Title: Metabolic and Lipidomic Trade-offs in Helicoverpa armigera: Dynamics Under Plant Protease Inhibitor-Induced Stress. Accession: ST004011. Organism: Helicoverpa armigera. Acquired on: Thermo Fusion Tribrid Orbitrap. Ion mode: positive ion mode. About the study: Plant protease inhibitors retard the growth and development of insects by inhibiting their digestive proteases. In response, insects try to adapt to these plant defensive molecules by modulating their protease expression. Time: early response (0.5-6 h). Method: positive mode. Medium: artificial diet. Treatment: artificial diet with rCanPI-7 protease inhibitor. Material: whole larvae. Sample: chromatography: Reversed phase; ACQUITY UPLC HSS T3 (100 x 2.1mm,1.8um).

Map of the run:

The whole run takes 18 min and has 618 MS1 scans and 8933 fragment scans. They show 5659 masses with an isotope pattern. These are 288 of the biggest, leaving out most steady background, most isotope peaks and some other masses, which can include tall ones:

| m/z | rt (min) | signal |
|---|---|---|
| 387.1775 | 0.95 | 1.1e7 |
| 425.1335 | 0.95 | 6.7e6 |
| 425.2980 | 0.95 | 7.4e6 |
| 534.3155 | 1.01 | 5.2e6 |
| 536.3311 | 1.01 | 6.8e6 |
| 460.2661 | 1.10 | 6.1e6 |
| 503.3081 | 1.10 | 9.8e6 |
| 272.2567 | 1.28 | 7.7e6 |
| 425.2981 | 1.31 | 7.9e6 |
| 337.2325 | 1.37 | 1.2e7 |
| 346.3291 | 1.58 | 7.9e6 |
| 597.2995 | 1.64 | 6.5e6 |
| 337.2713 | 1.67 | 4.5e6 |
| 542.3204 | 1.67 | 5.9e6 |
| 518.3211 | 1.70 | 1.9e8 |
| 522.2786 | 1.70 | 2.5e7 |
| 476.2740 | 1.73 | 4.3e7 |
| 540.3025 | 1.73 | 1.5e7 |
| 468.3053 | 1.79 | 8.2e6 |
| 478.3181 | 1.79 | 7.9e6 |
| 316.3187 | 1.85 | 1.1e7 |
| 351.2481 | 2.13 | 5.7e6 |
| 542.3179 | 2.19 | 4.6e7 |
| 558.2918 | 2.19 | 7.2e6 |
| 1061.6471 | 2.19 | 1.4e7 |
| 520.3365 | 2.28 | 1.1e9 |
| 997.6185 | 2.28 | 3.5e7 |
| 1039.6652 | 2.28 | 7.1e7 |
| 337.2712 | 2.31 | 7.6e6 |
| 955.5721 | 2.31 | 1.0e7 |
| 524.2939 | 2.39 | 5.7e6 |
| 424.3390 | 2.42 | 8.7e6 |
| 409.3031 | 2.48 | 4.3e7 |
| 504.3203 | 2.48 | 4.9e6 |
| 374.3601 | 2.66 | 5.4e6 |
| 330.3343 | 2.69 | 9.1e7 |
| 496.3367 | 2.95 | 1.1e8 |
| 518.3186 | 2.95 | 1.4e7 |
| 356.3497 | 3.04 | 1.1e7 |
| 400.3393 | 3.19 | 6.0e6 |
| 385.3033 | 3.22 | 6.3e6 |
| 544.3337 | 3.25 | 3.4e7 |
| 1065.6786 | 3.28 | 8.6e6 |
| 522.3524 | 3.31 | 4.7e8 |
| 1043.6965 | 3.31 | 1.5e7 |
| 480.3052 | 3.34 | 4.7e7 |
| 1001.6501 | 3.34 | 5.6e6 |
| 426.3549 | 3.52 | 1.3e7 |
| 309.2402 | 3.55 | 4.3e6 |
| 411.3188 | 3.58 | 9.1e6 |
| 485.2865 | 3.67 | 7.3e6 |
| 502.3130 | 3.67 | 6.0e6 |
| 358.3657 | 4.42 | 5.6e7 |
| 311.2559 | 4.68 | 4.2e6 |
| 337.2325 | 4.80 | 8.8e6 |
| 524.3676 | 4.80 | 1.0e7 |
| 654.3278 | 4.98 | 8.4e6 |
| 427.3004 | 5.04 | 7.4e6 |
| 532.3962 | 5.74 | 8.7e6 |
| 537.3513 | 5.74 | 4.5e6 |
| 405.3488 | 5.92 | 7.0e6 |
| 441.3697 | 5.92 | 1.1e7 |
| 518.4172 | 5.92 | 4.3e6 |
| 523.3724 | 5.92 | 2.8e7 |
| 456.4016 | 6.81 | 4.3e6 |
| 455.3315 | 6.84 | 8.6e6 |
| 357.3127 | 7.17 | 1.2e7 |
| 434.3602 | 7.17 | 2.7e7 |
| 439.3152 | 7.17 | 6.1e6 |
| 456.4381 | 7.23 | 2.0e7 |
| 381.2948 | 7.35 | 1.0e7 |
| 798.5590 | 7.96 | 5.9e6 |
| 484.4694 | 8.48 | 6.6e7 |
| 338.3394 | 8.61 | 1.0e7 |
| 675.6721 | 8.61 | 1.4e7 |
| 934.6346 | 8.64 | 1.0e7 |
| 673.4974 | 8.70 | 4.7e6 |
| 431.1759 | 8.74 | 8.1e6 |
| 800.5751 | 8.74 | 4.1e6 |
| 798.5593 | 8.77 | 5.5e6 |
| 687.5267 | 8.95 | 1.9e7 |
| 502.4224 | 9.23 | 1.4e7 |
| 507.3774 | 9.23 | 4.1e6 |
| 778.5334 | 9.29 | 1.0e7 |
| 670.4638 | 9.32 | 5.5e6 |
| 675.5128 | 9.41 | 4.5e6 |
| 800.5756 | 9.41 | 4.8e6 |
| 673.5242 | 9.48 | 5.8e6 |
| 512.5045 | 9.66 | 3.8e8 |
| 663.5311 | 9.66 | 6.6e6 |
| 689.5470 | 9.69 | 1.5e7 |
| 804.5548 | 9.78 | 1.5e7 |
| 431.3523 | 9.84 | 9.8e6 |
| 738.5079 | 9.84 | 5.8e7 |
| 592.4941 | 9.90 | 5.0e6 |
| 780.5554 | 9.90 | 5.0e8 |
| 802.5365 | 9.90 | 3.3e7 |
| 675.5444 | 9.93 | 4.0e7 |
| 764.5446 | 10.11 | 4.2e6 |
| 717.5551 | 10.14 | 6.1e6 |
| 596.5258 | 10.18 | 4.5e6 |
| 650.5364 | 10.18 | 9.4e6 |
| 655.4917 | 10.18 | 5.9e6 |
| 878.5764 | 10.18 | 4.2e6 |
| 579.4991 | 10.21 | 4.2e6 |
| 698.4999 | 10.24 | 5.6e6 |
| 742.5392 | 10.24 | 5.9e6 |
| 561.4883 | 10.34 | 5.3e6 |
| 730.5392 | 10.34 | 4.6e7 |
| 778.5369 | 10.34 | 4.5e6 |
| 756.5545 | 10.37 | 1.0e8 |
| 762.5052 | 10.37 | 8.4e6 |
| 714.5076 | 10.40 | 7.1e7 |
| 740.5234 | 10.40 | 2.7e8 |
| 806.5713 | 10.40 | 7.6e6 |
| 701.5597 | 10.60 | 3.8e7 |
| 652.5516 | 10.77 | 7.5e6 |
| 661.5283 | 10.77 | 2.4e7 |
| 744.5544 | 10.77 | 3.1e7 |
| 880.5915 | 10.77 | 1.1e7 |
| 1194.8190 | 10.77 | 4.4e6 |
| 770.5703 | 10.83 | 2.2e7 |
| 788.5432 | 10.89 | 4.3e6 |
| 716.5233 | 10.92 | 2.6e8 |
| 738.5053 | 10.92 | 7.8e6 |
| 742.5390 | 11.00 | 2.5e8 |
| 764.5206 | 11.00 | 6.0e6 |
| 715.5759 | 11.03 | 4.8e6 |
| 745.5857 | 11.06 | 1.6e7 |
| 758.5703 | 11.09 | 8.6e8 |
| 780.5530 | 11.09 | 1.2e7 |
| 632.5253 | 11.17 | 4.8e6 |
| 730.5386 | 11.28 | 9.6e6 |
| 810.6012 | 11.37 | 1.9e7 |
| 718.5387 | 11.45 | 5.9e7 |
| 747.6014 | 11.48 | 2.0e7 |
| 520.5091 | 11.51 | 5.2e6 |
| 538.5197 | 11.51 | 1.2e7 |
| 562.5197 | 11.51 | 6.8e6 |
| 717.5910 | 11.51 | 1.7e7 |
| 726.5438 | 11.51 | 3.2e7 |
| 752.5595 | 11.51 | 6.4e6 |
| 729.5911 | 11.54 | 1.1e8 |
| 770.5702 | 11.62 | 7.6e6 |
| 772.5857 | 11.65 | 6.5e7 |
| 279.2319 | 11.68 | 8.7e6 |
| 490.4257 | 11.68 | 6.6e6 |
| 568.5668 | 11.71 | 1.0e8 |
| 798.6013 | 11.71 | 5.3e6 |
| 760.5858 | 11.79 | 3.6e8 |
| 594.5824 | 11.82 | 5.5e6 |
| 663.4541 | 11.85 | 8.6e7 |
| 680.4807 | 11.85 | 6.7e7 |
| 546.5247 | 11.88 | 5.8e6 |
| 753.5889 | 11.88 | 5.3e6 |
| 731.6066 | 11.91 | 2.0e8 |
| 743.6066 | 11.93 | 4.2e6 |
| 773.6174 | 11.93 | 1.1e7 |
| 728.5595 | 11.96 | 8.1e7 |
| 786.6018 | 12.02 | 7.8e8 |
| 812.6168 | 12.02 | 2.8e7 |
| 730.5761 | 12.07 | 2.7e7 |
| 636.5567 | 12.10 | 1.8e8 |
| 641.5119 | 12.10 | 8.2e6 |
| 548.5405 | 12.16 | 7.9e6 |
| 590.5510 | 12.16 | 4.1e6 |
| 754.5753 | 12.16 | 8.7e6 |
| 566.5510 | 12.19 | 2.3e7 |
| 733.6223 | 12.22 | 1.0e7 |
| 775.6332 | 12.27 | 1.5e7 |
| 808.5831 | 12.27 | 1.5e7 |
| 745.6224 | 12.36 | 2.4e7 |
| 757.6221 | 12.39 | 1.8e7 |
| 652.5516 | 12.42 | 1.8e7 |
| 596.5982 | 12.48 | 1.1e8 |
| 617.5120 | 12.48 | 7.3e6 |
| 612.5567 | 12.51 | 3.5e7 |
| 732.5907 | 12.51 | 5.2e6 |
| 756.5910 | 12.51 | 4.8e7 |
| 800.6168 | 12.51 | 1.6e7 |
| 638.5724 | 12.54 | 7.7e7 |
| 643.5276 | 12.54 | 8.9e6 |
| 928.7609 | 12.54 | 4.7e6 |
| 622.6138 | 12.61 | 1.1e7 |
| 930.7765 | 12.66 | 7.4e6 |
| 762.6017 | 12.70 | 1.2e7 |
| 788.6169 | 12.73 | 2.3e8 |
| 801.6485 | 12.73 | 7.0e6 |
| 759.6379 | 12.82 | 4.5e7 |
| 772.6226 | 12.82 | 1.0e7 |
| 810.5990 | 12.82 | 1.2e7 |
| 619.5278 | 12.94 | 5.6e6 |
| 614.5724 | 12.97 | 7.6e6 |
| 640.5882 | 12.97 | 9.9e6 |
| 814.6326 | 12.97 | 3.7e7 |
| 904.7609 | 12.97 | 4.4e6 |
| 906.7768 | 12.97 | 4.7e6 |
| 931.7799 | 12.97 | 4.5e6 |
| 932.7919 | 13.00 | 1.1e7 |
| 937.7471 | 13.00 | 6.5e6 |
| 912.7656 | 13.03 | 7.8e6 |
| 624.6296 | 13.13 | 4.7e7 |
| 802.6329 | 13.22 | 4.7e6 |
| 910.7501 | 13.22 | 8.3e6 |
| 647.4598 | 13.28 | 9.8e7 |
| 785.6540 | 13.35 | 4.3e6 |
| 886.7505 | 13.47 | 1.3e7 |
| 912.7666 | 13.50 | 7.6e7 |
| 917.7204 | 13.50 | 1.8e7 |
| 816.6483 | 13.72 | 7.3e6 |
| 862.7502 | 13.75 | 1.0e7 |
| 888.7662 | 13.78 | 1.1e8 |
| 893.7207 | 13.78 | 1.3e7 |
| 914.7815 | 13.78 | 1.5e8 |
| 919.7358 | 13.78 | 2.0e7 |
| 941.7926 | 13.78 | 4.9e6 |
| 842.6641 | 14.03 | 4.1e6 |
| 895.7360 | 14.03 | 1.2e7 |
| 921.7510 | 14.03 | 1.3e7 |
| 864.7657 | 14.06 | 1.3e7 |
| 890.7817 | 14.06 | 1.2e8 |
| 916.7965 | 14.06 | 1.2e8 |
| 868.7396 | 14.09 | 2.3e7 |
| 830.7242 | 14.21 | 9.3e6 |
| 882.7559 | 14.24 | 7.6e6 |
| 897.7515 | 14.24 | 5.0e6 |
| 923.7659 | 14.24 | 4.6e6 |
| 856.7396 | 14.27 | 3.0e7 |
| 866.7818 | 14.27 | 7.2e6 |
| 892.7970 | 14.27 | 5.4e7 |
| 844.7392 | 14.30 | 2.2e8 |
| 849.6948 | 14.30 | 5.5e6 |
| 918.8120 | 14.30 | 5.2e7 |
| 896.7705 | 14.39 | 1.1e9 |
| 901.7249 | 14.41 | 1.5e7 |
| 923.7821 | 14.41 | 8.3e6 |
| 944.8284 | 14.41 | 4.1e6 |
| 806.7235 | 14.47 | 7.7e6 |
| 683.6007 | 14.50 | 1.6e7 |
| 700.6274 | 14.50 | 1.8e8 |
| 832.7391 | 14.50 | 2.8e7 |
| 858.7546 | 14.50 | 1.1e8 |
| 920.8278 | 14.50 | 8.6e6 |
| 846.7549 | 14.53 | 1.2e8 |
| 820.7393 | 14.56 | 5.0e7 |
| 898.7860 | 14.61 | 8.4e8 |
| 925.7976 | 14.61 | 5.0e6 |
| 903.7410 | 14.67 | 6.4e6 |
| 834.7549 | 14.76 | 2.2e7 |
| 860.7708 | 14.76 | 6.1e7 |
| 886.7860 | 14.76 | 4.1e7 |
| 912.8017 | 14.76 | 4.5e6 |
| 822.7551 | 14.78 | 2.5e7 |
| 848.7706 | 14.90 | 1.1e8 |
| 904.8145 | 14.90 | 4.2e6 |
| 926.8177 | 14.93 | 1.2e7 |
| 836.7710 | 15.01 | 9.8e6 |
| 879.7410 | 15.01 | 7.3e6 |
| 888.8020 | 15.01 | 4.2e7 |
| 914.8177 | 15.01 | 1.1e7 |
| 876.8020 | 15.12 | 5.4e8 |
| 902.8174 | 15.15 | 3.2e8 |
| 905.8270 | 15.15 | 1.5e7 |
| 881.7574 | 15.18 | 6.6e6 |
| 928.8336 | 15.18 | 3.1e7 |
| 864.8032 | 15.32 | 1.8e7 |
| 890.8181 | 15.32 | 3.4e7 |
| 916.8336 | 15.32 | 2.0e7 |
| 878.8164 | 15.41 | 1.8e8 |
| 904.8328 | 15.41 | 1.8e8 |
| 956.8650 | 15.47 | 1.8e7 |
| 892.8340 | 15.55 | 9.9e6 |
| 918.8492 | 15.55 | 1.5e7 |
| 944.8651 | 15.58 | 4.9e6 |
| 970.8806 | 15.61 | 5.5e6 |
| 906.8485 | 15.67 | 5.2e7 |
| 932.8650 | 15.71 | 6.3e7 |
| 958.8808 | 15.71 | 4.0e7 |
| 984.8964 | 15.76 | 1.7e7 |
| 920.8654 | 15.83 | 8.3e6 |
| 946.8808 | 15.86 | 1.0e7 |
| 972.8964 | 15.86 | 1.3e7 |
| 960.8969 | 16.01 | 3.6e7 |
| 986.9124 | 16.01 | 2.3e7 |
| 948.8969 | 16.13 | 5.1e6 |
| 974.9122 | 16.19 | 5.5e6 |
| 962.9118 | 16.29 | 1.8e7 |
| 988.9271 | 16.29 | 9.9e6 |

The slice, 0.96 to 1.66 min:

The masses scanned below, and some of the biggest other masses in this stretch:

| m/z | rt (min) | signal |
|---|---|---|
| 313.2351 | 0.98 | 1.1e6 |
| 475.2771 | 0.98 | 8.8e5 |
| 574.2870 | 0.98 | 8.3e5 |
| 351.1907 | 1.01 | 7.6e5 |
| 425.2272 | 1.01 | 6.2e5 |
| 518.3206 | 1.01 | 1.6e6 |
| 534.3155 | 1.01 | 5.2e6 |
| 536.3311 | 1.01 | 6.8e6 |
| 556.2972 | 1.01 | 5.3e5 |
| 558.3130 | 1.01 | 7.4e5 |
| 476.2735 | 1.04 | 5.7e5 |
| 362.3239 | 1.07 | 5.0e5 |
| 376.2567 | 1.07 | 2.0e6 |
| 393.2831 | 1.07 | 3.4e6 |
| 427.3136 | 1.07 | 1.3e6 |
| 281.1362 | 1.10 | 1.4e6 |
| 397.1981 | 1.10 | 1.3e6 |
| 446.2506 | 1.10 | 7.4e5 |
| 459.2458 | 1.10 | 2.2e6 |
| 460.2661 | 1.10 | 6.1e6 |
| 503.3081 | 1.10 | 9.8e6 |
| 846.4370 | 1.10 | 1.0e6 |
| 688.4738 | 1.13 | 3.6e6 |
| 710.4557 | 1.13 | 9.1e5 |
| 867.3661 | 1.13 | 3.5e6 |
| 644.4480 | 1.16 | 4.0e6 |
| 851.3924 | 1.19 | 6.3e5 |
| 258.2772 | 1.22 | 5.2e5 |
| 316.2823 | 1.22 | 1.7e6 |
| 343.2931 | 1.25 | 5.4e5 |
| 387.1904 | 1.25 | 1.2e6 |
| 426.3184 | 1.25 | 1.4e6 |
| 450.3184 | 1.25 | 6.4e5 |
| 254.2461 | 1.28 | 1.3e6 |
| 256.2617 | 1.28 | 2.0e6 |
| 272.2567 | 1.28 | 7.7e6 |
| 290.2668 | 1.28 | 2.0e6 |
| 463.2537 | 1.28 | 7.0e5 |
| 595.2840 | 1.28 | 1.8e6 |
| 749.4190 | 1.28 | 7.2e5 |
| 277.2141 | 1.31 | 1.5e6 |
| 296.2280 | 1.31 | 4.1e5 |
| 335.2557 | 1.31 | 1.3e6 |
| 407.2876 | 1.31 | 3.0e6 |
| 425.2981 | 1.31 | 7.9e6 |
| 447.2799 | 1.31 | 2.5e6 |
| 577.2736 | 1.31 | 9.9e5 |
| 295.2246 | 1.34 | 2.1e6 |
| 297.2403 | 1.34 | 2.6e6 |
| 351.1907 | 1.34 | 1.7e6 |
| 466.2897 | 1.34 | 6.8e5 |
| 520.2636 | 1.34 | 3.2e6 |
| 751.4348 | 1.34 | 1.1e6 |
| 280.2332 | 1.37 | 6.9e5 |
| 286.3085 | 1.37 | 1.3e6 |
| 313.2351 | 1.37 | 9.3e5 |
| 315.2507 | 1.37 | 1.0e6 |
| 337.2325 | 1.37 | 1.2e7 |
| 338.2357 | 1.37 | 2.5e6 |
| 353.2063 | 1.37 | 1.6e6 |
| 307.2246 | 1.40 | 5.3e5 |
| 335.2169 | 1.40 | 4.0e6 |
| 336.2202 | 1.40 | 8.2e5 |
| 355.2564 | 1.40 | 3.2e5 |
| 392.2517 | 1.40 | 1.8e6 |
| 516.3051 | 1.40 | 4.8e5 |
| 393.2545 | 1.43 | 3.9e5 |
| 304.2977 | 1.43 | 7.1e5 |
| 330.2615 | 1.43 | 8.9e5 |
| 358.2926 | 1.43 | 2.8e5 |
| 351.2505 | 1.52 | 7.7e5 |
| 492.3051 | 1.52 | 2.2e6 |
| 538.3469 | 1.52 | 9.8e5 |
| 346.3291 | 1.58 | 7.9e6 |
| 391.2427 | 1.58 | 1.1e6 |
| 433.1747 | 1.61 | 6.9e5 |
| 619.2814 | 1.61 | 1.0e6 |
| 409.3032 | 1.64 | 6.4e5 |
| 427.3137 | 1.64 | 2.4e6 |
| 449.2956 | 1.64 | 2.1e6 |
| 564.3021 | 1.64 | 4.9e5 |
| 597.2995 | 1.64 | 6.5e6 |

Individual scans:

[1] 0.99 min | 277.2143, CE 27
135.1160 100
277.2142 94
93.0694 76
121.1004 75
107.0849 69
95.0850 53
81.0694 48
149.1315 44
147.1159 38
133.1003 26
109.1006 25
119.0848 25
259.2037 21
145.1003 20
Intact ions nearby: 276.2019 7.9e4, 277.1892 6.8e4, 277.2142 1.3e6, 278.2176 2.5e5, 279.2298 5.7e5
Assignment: The ion is C18H29O2+.
Peak formulas, by exact mass:
277.2142 C18H29O2+ precursor
259.2037 C18H27O+
149.1315 C11H17+
147.1159 C11H15+
145.1003 C11H13+
135.1160 C10H15+
133.1003 C10H13+
121.1004 C9H13+
119.0848 C9H11+
109.1006 C8H13+
107.0849 C8H11+
95.0850 C7H11+
93.0694 C7H9+
81.0694 C6H9+

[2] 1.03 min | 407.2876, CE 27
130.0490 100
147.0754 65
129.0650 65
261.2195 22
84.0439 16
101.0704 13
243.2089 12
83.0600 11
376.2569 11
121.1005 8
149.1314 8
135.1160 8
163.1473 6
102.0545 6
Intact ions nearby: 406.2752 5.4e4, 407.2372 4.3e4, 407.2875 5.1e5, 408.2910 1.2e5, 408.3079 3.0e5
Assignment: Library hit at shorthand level: FA 18:3 amide of glutamine | C23H38N2O4 | [M+H]+.
Peak formulas, by exact mass:
261.2195 C18H29O+
243.2089 C18H27+
163.1473 C12H19+
149.1314 C11H17+
147.0754 C5H11N2O3+
135.1160 C10H15+
130.0490 C5H8NO3+
129.0650 C5H9N2O2+
121.1005 C9H13+
102.0545 C4H8NO2+
101.0704 C4H9N2O+
84.0439 C4H6NO+
83.0600 C4H7N2+

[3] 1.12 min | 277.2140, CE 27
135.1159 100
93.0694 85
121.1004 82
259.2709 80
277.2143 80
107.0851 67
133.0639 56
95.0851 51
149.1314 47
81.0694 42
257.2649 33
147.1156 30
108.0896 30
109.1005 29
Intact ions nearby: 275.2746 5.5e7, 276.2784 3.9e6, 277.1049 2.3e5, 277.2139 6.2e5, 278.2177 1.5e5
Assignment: Best ion formula, uncertain: C18H29O2+.
Peak formulas, by exact mass:
277.2143 C18H29O2+ precursor
149.1314 C11H17+
147.1156 C11H15+
135.1159 C10H15+
133.0639 C9H9O+
121.1004 C9H13+
109.1005 C8H13+
107.0851 C8H11+
95.0851 C7H11+
93.0694 C7H9+
81.0694 C6H9+

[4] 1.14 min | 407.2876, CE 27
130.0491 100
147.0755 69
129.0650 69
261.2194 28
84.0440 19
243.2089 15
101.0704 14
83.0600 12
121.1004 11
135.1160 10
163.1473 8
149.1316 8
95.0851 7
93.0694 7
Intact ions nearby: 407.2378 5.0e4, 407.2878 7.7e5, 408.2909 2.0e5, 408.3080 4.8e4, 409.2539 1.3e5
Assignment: FA 18:3 amide of glutamine, C23H38N2O4, [M+H]+ (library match).
Peak formulas, by exact mass:
261.2194 C18H29O+
243.2089 C18H27+
163.1473 C12H19+
149.1316 C11H17+
147.0755 C5H11N2O3+
135.1160 C10H15+
130.0491 C5H8NO3+
129.0650 C5H9N2O2+
121.1004 C9H13+
101.0704 C4H9N2O+
95.0851 C7H11+
93.0694 C7H9+
84.0440 C4H6NO+
83.0600 C4H7N2+

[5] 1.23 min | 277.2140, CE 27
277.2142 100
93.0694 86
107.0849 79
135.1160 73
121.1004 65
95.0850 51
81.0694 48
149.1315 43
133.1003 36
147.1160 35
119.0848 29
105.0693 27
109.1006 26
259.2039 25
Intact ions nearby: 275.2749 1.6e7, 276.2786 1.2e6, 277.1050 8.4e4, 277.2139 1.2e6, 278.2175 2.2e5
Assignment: The ion is C18H29O2+.
Peak formulas, by exact mass:
277.2142 C18H29O2+ precursor
259.2039 C18H27O+
149.1315 C11H17+
147.1160 C11H15+
135.1160 C10H15+
133.1003 C10H13+
121.1004 C9H13+
119.0848 C9H11+
109.1006 C8H13+
107.0849 C8H11+
105.0693 C8H9+
95.0850 C7H11+
93.0694 C7H9+
81.0694 C6H9+

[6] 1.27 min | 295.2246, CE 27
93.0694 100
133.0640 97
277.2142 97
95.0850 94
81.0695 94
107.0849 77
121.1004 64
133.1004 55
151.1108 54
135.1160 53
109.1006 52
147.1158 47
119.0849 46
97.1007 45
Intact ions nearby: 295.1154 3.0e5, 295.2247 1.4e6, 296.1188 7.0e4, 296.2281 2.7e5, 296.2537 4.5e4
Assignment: The ion is C16H32NaO3+. This ion alone may not settle the call.
Peak formulas, by exact mass:
277.2142 C16H30NaO2+
151.1108 C10H15O+
147.1158 C11H15+
135.1160 C10H15+
133.1004 C10H13+
121.1004 C9H13+
119.0849 C9H11+
109.1006 C8H13+
107.0849 C8H11+
97.1007 C7H13+
95.0850 C7H11+
93.0694 C7H9+
81.0695 C6H9+

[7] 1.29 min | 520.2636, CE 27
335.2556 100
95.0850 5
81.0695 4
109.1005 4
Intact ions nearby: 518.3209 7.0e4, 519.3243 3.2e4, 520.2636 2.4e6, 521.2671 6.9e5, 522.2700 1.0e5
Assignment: The ion is C24H43NO9P+.
Peak formulas, by exact mass:
335.2556 C21H35O3+
95.0850 C7H11+

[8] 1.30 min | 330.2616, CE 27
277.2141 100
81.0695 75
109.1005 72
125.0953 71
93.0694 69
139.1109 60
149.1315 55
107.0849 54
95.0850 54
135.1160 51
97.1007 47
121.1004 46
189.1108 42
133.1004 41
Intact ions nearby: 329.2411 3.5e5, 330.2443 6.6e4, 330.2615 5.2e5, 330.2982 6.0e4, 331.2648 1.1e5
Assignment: The ion is C18H36NO4+.
Peak formulas, by exact mass:
277.2141 C18H29O2+
189.1108 C9H17O4+
149.1315 C11H17+
139.1109 C9H15O+
135.1160 C10H15+
133.1004 C10H13+
125.0953 C8H13O+
121.1004 C9H13+
109.1005 C8H13+
107.0849 C8H11+
97.1007 C7H13+
95.0850 C7H11+
93.0694 C7H9+
81.0695 C6H9+

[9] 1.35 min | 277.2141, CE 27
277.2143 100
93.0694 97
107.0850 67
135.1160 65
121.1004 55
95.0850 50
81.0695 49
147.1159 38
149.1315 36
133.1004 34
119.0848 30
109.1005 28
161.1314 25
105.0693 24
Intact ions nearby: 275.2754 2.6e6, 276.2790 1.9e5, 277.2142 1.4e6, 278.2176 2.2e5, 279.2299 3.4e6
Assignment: Appears at about the same time as scan 6, whose fragments include this mass, so it may be a piece formed before the scan. Going by this scan only: The ion is C18H29O2+.
Peak formulas, by exact mass:
277.2143 C18H29O2+ precursor
161.1314 C12H17+
149.1315 C11H17+
147.1159 C11H15+
135.1160 C10H15+
133.1004 C10H13+
121.1004 C9H13+
119.0848 C9H11+
109.1005 C8H13+
107.0850 C8H11+
105.0693 C8H9+
95.0850 C7H11+
93.0694 C7H9+
81.0695 C6H9+

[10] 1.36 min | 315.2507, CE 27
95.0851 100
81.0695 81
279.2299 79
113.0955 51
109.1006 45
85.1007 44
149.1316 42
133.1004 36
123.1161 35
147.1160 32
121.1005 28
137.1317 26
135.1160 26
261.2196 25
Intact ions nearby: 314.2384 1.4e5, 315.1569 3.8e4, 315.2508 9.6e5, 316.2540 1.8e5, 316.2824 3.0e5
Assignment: Likely formula C18H34O4 ([M+H]+, ion C18H35O4+).
Possible structures for C18H34O4 [M+H]+ (probability):
18-hydroxy-(9,10)-epoxy-octadecanoate, O=C(O)CCCCCCCC1OC1CCCCCCCCO, p=0.10
none of these, p=0.90
Peak formulas, by exact mass:
279.2299 C18H31O2+
261.2196 C18H29O+
149.1316 C11H17+
147.1160 C11H15+
137.1317 C10H17+
135.1160 C10H15+
133.1004 C10H13+
123.1161 C9H15+
121.1005 C9H13+
113.0955 C7H13O+
109.1006 C8H13+
95.0851 C7H11+
85.1007 C6H13+
81.0695 C6H9+

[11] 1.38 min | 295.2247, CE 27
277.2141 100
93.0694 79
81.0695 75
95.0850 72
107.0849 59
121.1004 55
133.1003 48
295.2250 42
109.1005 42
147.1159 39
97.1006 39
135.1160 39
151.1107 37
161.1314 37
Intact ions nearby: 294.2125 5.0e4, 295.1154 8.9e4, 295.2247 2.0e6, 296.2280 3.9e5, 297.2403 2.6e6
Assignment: Appears at about the same time as scan 8, and the two masses fit one molecule, C18H32O4, as [M+NH4]+ there and [M+H-H2O]+ here. From this scan alone: The ion is C16H32NaO3+. This ion alone may not settle the call.
Peak formulas, by exact mass:
295.2250 C16H32NaO3+ precursor
277.2141 C16H30NaO2+
161.1314 C12H17+
151.1107 C10H15O+
147.1159 C11H15+
135.1160 C10H15+
133.1003 C10H13+
121.1004 C9H13+
109.1005 C8H13+
107.0849 C8H11+
97.1006 C7H13+
95.0850 C7H11+
93.0694 C7H9+
81.0695 C6H9+

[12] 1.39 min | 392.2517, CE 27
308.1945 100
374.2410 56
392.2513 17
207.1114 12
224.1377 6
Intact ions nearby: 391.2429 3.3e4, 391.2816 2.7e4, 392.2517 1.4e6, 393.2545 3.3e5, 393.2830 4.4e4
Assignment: Likely formula C21H33N3O4 ([M+H]+, ion C21H34N3O4+).
Possible structures for C21H33N3O4 [M+H]+ (probability):
CC(C)(C)C(=O)Nc1cc(NC(=O)C(C)(C)C)c(O)c(NC(=O)C(C)(C)C)c1 (in silico), p=0.04
CC(C)CC(=O)Nc1cc(NC(=O)CC(C)C)c(O)c(NC(=O)CC(C)C)c1 (in silico), p=0.04
CCCCC(=O)Nc1cc(NC(=O)CCCC)c(O)c(NC(=O)CCCC)c1 (in silico), p=0.03
none of these, p=0.89
Peak formulas, by exact mass:
392.2513 C21H34N3O4+ precursor
374.2410 C21H32N3O3+
308.1945 C16H26N3O3+
224.1377 C11H18N3O2+
207.1114 C11H15N2O2+

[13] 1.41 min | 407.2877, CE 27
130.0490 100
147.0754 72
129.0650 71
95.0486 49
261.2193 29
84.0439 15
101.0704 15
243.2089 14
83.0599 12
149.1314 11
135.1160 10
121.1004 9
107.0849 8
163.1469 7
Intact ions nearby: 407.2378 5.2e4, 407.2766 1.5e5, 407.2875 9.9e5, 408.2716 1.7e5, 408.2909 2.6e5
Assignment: Tentative: FA 18:3 amide of glutamine (C23H38N2O4, [M+H]+).
Peak formulas, by exact mass:
261.2193 C18H29O+
243.2089 C18H27+
163.1469 C12H19+
149.1314 C11H17+
147.0754 C5H11N2O3+
135.1160 C10H15+
130.0490 C5H8NO3+
129.0650 C5H9N2O2+
121.1004 C9H13+
107.0849 C8H11+
101.0704 C4H9N2O+
84.0439 C4H6NO+
83.0599 C4H7N2+

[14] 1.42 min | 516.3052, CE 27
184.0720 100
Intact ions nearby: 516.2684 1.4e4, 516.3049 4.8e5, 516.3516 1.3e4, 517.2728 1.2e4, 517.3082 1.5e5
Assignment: [M+H]+ of LPC 18:4, C26H46NO7P.
Peak formulas, by exact mass:
184.0720 C5H15NO4P+

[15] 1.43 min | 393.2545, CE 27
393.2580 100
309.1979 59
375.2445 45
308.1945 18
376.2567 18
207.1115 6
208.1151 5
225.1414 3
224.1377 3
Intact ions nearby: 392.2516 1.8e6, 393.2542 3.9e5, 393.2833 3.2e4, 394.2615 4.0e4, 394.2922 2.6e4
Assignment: Best ion formula, uncertain: C21H34N3O4+. What was isolated is the M+1 isotope of that ion.

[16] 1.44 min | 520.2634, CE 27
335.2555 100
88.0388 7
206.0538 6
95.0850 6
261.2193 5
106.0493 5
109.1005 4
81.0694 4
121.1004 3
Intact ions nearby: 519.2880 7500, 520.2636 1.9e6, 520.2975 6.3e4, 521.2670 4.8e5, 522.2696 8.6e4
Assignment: The ion is C24H43NO9P+.
Peak formulas, by exact mass:
335.2555 C21H35O3+
261.2193 C18H29O+
109.1005 C8H13+
106.0493 C3H8NO3+
95.0850 C7H11+
88.0388 C3H6NO2+

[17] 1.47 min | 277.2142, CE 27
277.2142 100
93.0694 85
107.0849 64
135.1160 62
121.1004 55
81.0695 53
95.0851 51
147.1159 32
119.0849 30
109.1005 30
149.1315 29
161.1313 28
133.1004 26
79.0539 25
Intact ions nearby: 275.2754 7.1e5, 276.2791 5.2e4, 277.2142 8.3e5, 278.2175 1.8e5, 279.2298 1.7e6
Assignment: This mass peaks at the same time as that of scan 6, which has this ion among its fragments, so it may be a piece broken off in the ion source. Going by this scan only: The ion is C16H30NaO2+. This ion alone may not settle the call.
Peak formulas, by exact mass:
277.2142 C16H30NaO2+ precursor
149.1315 C11H17+
147.1159 C11H15+
135.1160 C10H15+
133.1004 C10H13+
121.1004 C9H13+
119.0849 C9H11+
109.1005 C8H13+
107.0849 C8H11+
95.0851 C7H11+
93.0694 C7H9+
81.0695 C6H9+
79.0539 C6H7+

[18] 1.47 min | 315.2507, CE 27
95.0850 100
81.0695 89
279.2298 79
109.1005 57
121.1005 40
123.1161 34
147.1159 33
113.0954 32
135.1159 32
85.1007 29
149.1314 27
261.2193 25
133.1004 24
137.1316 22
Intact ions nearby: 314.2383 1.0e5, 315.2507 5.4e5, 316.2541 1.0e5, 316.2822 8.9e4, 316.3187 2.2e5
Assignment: Likely formula C18H34O4 ([M+H]+, ion C18H35O4+).
Possible structures for C18H34O4 [M+H]+ (probability):
18-hydroxy-(9,10)-epoxy-octadecanoate, O=C(O)CCCCCCCC1OC1CCCCCCCCO, p=0.10
none of these, p=0.90
Peak formulas, by exact mass:
279.2298 C18H31O2+
261.2193 C18H29O+
149.1314 C11H17+
147.1159 C11H15+
137.1316 C10H17+
135.1159 C10H15+
133.1004 C10H13+
123.1161 C9H15+
121.1005 C9H13+
113.0954 C7H13O+
109.1005 C8H13+
95.0850 C7H11+
85.1007 C6H13+
81.0695 C6H9+

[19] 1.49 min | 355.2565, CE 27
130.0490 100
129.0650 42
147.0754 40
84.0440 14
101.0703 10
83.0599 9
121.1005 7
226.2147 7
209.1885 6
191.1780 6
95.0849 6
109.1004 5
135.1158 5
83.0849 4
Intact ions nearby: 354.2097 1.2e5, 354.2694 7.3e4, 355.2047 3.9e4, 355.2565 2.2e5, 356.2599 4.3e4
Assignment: The ion is C19H35N2O4+.
Peak formulas, by exact mass:
226.2147 C14H28NO+
209.1885 C14H25O+
191.1780 C14H23+
147.0754 C5H11N2O3+
135.1158 C10H15+
130.0490 C5H8NO3+
129.0650 C5H9N2O2+
121.1005 C9H13+
109.1004 C8H13+
101.0703 C4H9N2O+
95.0849 C7H11+
84.0440 C4H6NO+
83.0599 C4H7N2+

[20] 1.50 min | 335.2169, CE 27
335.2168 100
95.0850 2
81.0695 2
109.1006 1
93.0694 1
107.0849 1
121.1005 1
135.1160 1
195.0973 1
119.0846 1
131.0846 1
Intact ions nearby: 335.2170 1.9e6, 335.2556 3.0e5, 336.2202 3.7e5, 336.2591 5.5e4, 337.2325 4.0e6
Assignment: Appears at about the same time as scan 8, and the two masses fit one molecule, C18H32O4, as [M+NH4]+ there and [M+Na]+ here. That would make the ion C18H32NaO4+.
Peak formulas, by exact mass:
335.2168 C18H32NaO4+ precursor
195.0973 C9H16NaO3+
135.1160 C10H15+
131.0846 C10H11+
121.1005 C9H13+
119.0846 C9H11+
109.1006 C8H13+
107.0849 C8H11+
95.0850 C7H11+
93.0694 C7H9+
81.0695 C6H9+

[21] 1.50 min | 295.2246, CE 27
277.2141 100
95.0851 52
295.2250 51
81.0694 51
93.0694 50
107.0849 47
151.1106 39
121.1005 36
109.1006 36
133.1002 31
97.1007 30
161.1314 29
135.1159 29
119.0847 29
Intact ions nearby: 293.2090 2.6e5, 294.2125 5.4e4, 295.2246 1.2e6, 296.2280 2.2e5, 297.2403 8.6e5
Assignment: Elutes with scan 8, and together they fit one molecule, C18H32O4, as [M+NH4]+ there and [M+H-H2O]+ here. From this scan alone: The ion is C16H32NaO3+. This ion alone may not settle the call.
Peak formulas, by exact mass:
295.2250 C16H32NaO3+ precursor
277.2141 C16H30NaO2+
161.1314 C12H17+
151.1106 C10H15O+
135.1159 C10H15+
133.1002 C10H13+
121.1005 C9H13+
119.0847 C9H11+
109.1006 C8H13+
107.0849 C8H11+
97.1007 C7H13+
95.0851 C7H11+
93.0694 C7H9+
81.0694 C6H9+

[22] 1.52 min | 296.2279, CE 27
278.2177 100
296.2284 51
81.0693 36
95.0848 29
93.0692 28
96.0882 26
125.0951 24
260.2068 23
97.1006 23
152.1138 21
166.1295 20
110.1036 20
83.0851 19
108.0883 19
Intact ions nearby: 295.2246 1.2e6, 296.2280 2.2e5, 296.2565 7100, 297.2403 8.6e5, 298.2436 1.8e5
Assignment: Best ion formula, uncertain: C18H31O3+. What was isolated is the M+1 isotope of that ion.

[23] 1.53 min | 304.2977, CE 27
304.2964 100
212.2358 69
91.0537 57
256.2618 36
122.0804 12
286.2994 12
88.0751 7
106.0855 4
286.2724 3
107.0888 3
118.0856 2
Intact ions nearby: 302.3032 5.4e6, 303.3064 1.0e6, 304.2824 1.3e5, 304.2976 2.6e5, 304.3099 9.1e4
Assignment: Best ion formula, uncertain: C21H38N+. A better scan would help confirm this.
Peak formulas, by exact mass:
304.2964 C21H38N+ precursor
212.2358 C14H30N+
91.0537 C7H7+

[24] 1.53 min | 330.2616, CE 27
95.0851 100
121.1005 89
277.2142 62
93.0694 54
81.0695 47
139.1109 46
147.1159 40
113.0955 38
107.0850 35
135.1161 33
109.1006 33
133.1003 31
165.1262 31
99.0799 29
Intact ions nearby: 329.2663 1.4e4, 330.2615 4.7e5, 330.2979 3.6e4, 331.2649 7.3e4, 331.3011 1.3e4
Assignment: Best ion formula, uncertain: C18H36NO4+. This ion alone may not settle the call.
Peak formulas, by exact mass:
277.2142 C18H29O2+
165.1262 C11H17O+
147.1159 C11H15+
139.1109 C9H15O+
135.1161 C10H15+
133.1003 C10H13+
121.1005 C9H13+
113.0955 C7H13O+
109.1006 C8H13+
107.0850 C8H11+
99.0799 C6H11O+
95.0851 C7H11+
93.0694 C7H9+
81.0695 C6H9+

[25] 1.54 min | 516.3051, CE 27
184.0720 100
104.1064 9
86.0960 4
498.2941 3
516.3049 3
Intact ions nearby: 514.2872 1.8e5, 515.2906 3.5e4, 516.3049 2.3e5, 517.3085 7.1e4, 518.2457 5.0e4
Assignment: [M+H]+ of LPC 18:4, C26H46NO7P.
Peak formulas, by exact mass:
516.3049 C26H47NO7P+ precursor
184.0720 C5H15NO4P+
104.1064 C5H14NO+

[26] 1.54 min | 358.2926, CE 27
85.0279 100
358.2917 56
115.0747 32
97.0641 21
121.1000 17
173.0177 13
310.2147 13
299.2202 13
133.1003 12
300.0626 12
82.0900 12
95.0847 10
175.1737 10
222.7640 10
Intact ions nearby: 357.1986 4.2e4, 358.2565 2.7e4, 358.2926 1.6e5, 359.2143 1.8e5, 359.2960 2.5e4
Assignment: Best ion formula, uncertain: C20H40NO4+. A better scan would help confirm this.
Peak formulas, by exact mass:
358.2917 C20H40NO4+ precursor
299.2202 C17H31O4+
133.1003 C10H13+
121.1000 C9H13+
115.0747 C6H11O2+
97.0641 C6H9O+
95.0847 C7H11+
85.0279 C4H5O2+

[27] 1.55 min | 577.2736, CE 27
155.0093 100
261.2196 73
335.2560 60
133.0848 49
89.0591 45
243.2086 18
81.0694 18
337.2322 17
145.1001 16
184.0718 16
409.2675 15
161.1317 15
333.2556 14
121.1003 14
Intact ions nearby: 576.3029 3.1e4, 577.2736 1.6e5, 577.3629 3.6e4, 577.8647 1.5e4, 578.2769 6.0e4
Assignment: Best ion formula, uncertain: C27H46O11P+. A better scan would help confirm this.
Peak formulas, by exact mass:
409.2675 C20H42O6P+
335.2560 C21H35O3+
261.2196 C18H29O+
243.2086 C18H27+
161.1317 C12H17+
155.0093 C3H8O5P+
145.1001 C11H13+
133.0848 C6H13O3+
121.1003 C9H13+
89.0591 C4H9O2+
81.0694 C6H9+

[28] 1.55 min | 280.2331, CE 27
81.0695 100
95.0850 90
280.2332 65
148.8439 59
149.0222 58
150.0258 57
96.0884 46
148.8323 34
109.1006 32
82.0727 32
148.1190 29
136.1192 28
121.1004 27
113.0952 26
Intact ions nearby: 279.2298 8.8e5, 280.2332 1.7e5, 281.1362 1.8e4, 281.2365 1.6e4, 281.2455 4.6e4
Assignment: Best ion formula, uncertain: C18H31O2+. What was isolated is the M+1 isotope of that ion.

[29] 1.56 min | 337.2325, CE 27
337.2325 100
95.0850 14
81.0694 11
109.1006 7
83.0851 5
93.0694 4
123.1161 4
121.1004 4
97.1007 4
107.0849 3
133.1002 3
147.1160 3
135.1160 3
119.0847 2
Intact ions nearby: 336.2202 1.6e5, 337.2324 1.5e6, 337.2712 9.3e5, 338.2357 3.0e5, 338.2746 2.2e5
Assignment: Comes out with scan 10, and the two masses fit one molecule, C18H34O4, as [M+H]+ there and [M+Na]+ here. Going by this scan only: Small ions: 147.1160 C11H15+, 135.1160 C10H15+, 133.1002 C10H13+, 123.1161 C9H15+, 121.1004 C9H13+, 119.0847 C9H11+, 109.1006 C8H13+, 107.0849 C8H11+, 97.1007 C7H13+, 95.0850 C7H11+, 93.0694 C7H9+, 83.0851 C6H11+, 81.0694 C6H9+. No confident formula. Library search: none.

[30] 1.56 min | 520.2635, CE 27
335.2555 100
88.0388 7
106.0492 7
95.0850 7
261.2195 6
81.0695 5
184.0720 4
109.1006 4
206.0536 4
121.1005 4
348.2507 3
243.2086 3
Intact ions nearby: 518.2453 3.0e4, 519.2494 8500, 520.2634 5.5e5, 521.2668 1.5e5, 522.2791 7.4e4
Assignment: The ion is C24H43NO9P+.
Peak formulas, by exact mass:
335.2555 C21H35O3+
261.2195 C18H29O+
184.0720 C5H15NO4P+
109.1006 C8H13+
106.0492 C3H8NO3+
95.0850 C7H11+
88.0388 C3H6NO2+
81.0695 C6H9+

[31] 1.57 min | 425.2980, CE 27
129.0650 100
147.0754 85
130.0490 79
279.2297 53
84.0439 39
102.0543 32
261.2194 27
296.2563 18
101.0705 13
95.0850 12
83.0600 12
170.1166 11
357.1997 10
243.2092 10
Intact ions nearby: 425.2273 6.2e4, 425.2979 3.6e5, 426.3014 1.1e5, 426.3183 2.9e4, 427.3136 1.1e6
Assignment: Likely formula C23H40N2O5 ([M+H]+, ion C23H41N2O5+). Likely class: Carboxylic acids and derivatives. A better scan would help confirm this.
Peak formulas, by exact mass:
296.2563 C18H34NO2+
279.2297 C18H31O2+
261.2194 C18H29O+
243.2092 C18H27+
170.1166 C9H16NO2+
147.0754 C5H11N2O3+
130.0490 C5H8NO3+
129.0650 C5H9N2O2+
102.0543 C4H8NO2+
101.0705 C4H9N2O+
95.0850 C7H11+
84.0439 C4H6NO+
83.0600 C4H7N2+

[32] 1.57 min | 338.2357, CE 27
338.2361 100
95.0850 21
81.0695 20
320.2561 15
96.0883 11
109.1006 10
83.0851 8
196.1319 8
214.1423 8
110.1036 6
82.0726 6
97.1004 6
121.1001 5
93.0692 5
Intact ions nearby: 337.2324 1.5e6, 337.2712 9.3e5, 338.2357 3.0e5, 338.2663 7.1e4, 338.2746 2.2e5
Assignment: Small ions: 109.1006 C8H13+, 97.1004 C7H13+, 95.0850 C7H11+, 93.0692 C7H9+, 83.0851 C6H11+, 81.0695 C6H9+. No confident formula. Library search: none. The spectrum may be mixed.

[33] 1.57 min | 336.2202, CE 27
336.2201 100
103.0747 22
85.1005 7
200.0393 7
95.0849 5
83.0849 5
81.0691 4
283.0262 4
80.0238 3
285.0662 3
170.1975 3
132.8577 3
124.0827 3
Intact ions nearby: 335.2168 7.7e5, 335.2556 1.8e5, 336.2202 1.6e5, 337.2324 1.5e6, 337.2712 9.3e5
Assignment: Small ions: 95.0849 C7H11+, 85.1005 C6H13+, 83.0849 C6H11+, 81.0691 C6H9+. Tentative formulas, best first: C16H34NO4S+, score 0.19. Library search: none.

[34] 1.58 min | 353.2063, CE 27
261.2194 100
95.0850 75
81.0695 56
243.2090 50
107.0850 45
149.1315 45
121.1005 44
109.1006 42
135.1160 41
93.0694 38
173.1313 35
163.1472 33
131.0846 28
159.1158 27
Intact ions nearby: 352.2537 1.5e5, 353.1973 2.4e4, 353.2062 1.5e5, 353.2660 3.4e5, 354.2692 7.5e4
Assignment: This mass peaks at the same time as that of scan 10, and the two masses fit one molecule, C18H34O4, as [M+H]+ there and [M+K]+ here. From this scan alone: Small ions: 163.1472 C12H19+, 159.1158 C12H15+, 149.1315 C11H17+, 135.1160 C10H15+, 131.0846 C10H11+, 121.1005 C9H13+, 109.1006 C8H13+, 107.0850 C8H11+, 95.0850 C7H11+, 93.0694 C7H9+, 81.0695 C6H9+. No confident formula. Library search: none. The spectrum may be mixed.

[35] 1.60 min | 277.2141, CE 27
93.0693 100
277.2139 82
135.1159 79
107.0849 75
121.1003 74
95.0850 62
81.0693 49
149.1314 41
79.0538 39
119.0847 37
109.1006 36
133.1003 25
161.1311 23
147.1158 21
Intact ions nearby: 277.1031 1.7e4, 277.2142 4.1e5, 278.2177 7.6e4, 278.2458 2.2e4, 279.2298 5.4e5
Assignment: This mass peaks at the same time as that of scan 6, whose fragments include this mass, so it may be a piece broken off in the ion source. From this scan alone: The ion is C18H29O2+.
Peak formulas, by exact mass:
277.2139 C18H29O2+ precursor
161.1311 C12H17+
149.1314 C11H17+
147.1158 C11H15+
135.1159 C10H15+
133.1003 C10H13+
121.1003 C9H13+
119.0847 C9H11+
109.1006 C8H13+
107.0849 C8H11+
95.0850 C7H11+
93.0693 C7H9+
81.0693 C6H9+
79.0538 C6H7+

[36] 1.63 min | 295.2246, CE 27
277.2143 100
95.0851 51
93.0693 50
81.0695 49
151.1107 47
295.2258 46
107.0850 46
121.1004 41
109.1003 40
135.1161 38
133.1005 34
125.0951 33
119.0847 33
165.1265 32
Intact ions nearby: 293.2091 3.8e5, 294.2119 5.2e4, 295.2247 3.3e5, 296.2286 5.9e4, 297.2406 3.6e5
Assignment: This mass peaks at the same time as that of scan 8, and the two masses fit one molecule, C18H32O4, as [M+NH4]+ there and [M+H-H2O]+ here. So this ion is probably C18H31O3+.
Peak formulas, by exact mass:
295.2258 C18H31O3+ precursor
277.2143 C18H29O2+
165.1265 C11H17O+
151.1107 C10H15O+
135.1161 C10H15+
133.1005 C10H13+
125.0951 C8H13O+
121.1004 C9H13+
119.0847 C9H11+
109.1003 C8H13+
107.0850 C8H11+
95.0851 C7H11+
93.0693 C7H9+
81.0695 C6H9+

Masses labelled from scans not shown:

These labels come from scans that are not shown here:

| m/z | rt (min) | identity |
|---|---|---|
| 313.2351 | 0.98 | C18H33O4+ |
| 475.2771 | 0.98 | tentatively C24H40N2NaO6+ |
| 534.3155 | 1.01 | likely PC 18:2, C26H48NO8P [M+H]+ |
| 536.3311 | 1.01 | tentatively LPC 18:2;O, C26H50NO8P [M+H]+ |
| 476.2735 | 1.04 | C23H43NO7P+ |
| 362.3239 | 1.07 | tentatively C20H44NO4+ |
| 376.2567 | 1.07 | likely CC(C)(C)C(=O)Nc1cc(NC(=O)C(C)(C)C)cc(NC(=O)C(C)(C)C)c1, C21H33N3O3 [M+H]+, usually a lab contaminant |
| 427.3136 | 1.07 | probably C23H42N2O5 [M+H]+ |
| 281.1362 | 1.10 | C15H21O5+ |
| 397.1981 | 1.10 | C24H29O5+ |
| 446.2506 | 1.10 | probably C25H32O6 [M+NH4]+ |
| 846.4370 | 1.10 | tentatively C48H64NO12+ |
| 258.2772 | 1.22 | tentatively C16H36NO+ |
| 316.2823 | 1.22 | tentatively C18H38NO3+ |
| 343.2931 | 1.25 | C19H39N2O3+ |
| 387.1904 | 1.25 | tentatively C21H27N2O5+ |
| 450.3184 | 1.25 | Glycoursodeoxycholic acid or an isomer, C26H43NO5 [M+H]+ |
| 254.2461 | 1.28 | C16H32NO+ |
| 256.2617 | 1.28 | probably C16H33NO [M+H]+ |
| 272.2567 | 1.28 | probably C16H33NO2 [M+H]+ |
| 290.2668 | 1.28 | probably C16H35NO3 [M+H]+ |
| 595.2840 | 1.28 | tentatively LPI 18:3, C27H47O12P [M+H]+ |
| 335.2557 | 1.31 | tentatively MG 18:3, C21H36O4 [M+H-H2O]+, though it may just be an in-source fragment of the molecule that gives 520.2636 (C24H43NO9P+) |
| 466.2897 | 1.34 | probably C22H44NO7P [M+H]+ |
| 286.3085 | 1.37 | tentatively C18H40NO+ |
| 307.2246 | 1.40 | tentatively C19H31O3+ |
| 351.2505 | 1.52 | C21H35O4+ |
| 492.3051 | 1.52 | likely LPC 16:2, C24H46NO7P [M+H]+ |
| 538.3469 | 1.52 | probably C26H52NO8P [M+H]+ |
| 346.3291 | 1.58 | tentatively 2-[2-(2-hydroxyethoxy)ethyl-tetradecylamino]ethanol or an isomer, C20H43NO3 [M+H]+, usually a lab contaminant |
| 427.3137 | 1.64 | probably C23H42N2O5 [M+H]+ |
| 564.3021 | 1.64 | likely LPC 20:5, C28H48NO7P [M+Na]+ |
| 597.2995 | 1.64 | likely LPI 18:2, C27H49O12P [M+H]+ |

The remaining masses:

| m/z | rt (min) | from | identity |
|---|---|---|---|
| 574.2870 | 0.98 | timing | probably [M+K]+ of the molecule that gives 536.3311 (tentatively LPC 18:2;O) |
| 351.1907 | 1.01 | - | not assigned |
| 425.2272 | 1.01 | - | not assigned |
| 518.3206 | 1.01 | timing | probably [M+H-H2O]+ of the molecule that gives 536.3311 (tentatively LPC 18:2;O) |
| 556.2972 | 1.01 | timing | probably [M+Na]+ of the molecule that gives 534.3155 (likely PC 18:2) |
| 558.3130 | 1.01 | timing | probably [M+Na]+ of the molecule that gives 536.3311 (tentatively LPC 18:2;O) |
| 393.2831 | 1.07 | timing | probably [M+NH4]+ of the molecule that gives 376.2567 (C21H33N3O3), usually a lab contaminant |
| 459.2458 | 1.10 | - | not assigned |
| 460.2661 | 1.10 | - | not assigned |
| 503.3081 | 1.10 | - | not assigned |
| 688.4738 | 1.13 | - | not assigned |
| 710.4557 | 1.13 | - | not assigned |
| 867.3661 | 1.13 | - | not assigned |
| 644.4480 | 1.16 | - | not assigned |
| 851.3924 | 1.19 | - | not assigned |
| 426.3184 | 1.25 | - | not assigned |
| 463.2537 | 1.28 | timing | probably [M+K]+ of the molecule that gives 425.2981 (C23H40N2O5) |
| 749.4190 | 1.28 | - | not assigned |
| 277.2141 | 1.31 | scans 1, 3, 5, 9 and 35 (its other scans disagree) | C18H29O2+ |
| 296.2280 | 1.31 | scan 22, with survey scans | probably an isotope peak of 295.2246 |
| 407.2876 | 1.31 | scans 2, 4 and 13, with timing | putatively FA 18:3 amide of glutamine, C23H38N2O4 [M+H]+, though it may just be [M+H-H2O]+ of the molecule that gives 425.2981 (C23H40N2O5) |
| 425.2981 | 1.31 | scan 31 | probably C23H40N2O5 [M+H]+ |
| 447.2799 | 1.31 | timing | probably [M+Na]+ of the molecule that gives 425.2981 (C23H40N2O5) |
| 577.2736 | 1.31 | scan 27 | tentatively C27H46O11P+ |
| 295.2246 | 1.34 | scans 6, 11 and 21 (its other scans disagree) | probably C16H32NaO3+ |
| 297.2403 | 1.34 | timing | probably [M+H-H2O]+ of the molecule that gives 315.2507 (C18H34O4) |
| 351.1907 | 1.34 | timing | probably [M+K]+ of the molecule that gives 335.2169 (tentatively C18H32O4) |
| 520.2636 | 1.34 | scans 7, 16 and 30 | C24H43NO9P+ |
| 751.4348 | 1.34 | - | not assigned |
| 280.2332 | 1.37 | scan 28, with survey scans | probably an isotope peak of 279.2298 |
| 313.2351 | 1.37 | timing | probably [M+H]+ of the molecule that gives 335.2169 (tentatively C18H32O4) |
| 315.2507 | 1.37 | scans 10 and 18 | probably C18H34O4 [M+H]+ |
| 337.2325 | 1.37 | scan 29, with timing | probably [M+Na]+ of the molecule that gives 315.2507 (C18H34O4) |
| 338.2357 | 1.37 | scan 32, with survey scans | probably an isotope peak of 337.2325 |
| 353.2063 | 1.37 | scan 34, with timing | probably [M+K]+ of the molecule that gives 315.2507 (C18H34O4) |
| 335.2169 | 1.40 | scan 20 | tentatively C18H32NaO4+, which with 313.2351, 330.2615 and 351.1907 fits [M+Na]+ of C18H32O4 |
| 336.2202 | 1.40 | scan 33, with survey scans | probably an isotope peak of 335.2169 |
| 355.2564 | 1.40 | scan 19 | C19H35N2O4+ |
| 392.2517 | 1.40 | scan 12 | probably C21H33N3O4 [M+H]+ |
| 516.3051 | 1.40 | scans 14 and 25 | LPC 18:4, C26H46NO7P [M+H]+ |
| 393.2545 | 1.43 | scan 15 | perhaps an isotope peak of C21H34N3O4+ |
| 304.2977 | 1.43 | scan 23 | tentatively C21H38N+ |
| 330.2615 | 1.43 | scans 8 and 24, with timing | probably [M+NH4]+ of the molecule that gives 335.2169 (tentatively C18H32O4) |
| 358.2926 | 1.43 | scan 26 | tentatively C20H40NO4+ |
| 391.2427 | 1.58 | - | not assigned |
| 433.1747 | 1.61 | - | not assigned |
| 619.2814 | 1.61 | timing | probably [M+Na]+ of the molecule that gives 597.2995 (likely LPI 18:2) |
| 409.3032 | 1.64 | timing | probably [M+H-H2O]+ of the molecule that gives 427.3137 (C23H42N2O5) |
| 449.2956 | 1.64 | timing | probably [M+Na]+ of the molecule that gives 427.3137 (C23H42N2O5) |

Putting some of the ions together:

- At 1.01 min, 2 masses probably come from one molecule, likely PC 18:2 (C26H48NO8P): 534.3155 [M+H]+ and 556.2972 [M+Na]+.
- At 1.01 min, 4 masses probably come from one molecule, tentatively LPC 18:2;O (C26H50NO8P): 536.3311 [M+H]+, 558.3130 [M+Na]+, 574.2870 [M+K]+ and 518.3206 [M+H-H2O]+.
- At 1.07 min, 2 masses probably come from one molecule, likely CC(C)(C)C(=O)Nc1cc(NC(=O)C(C)(C)C)cc(NC(=O)C(C)(C)C)c1 (C21H33N3O3), usually a lab contaminant: 376.2567 [M+H]+ and 393.2831 [M+NH4]+.
- At 1.31 min, 3 masses probably come from one molecule, C23H40N2O5: 425.2981 [M+H]+, 447.2799 [M+Na]+ and 463.2537 [M+K]+.
- At 1.37 min, 4 masses probably come from one molecule, C18H34O4: 315.2507 [M+H]+, 337.2325 [M+Na]+, 353.2063 [M+K]+ and 297.2403 [M+H-H2O]+.
- At 1.40 min, 4 masses probably come from one molecule, C18H32O4: 335.2169 [M+Na]+, 313.2351 [M+H]+, 330.2615 [M+NH4]+ and 351.1907 [M+K]+.
- At 1.64 min, 2 masses probably come from one molecule, likely LPI 18:2 (C27H49O12P): 597.2995 [M+H]+ and 619.2814 [M+Na]+.
- At 1.64 min, 3 masses probably come from one molecule, C23H42N2O5: 427.3137 [M+H]+, 449.2956 [M+Na]+ and 409.3032 [M+H-H2O]+.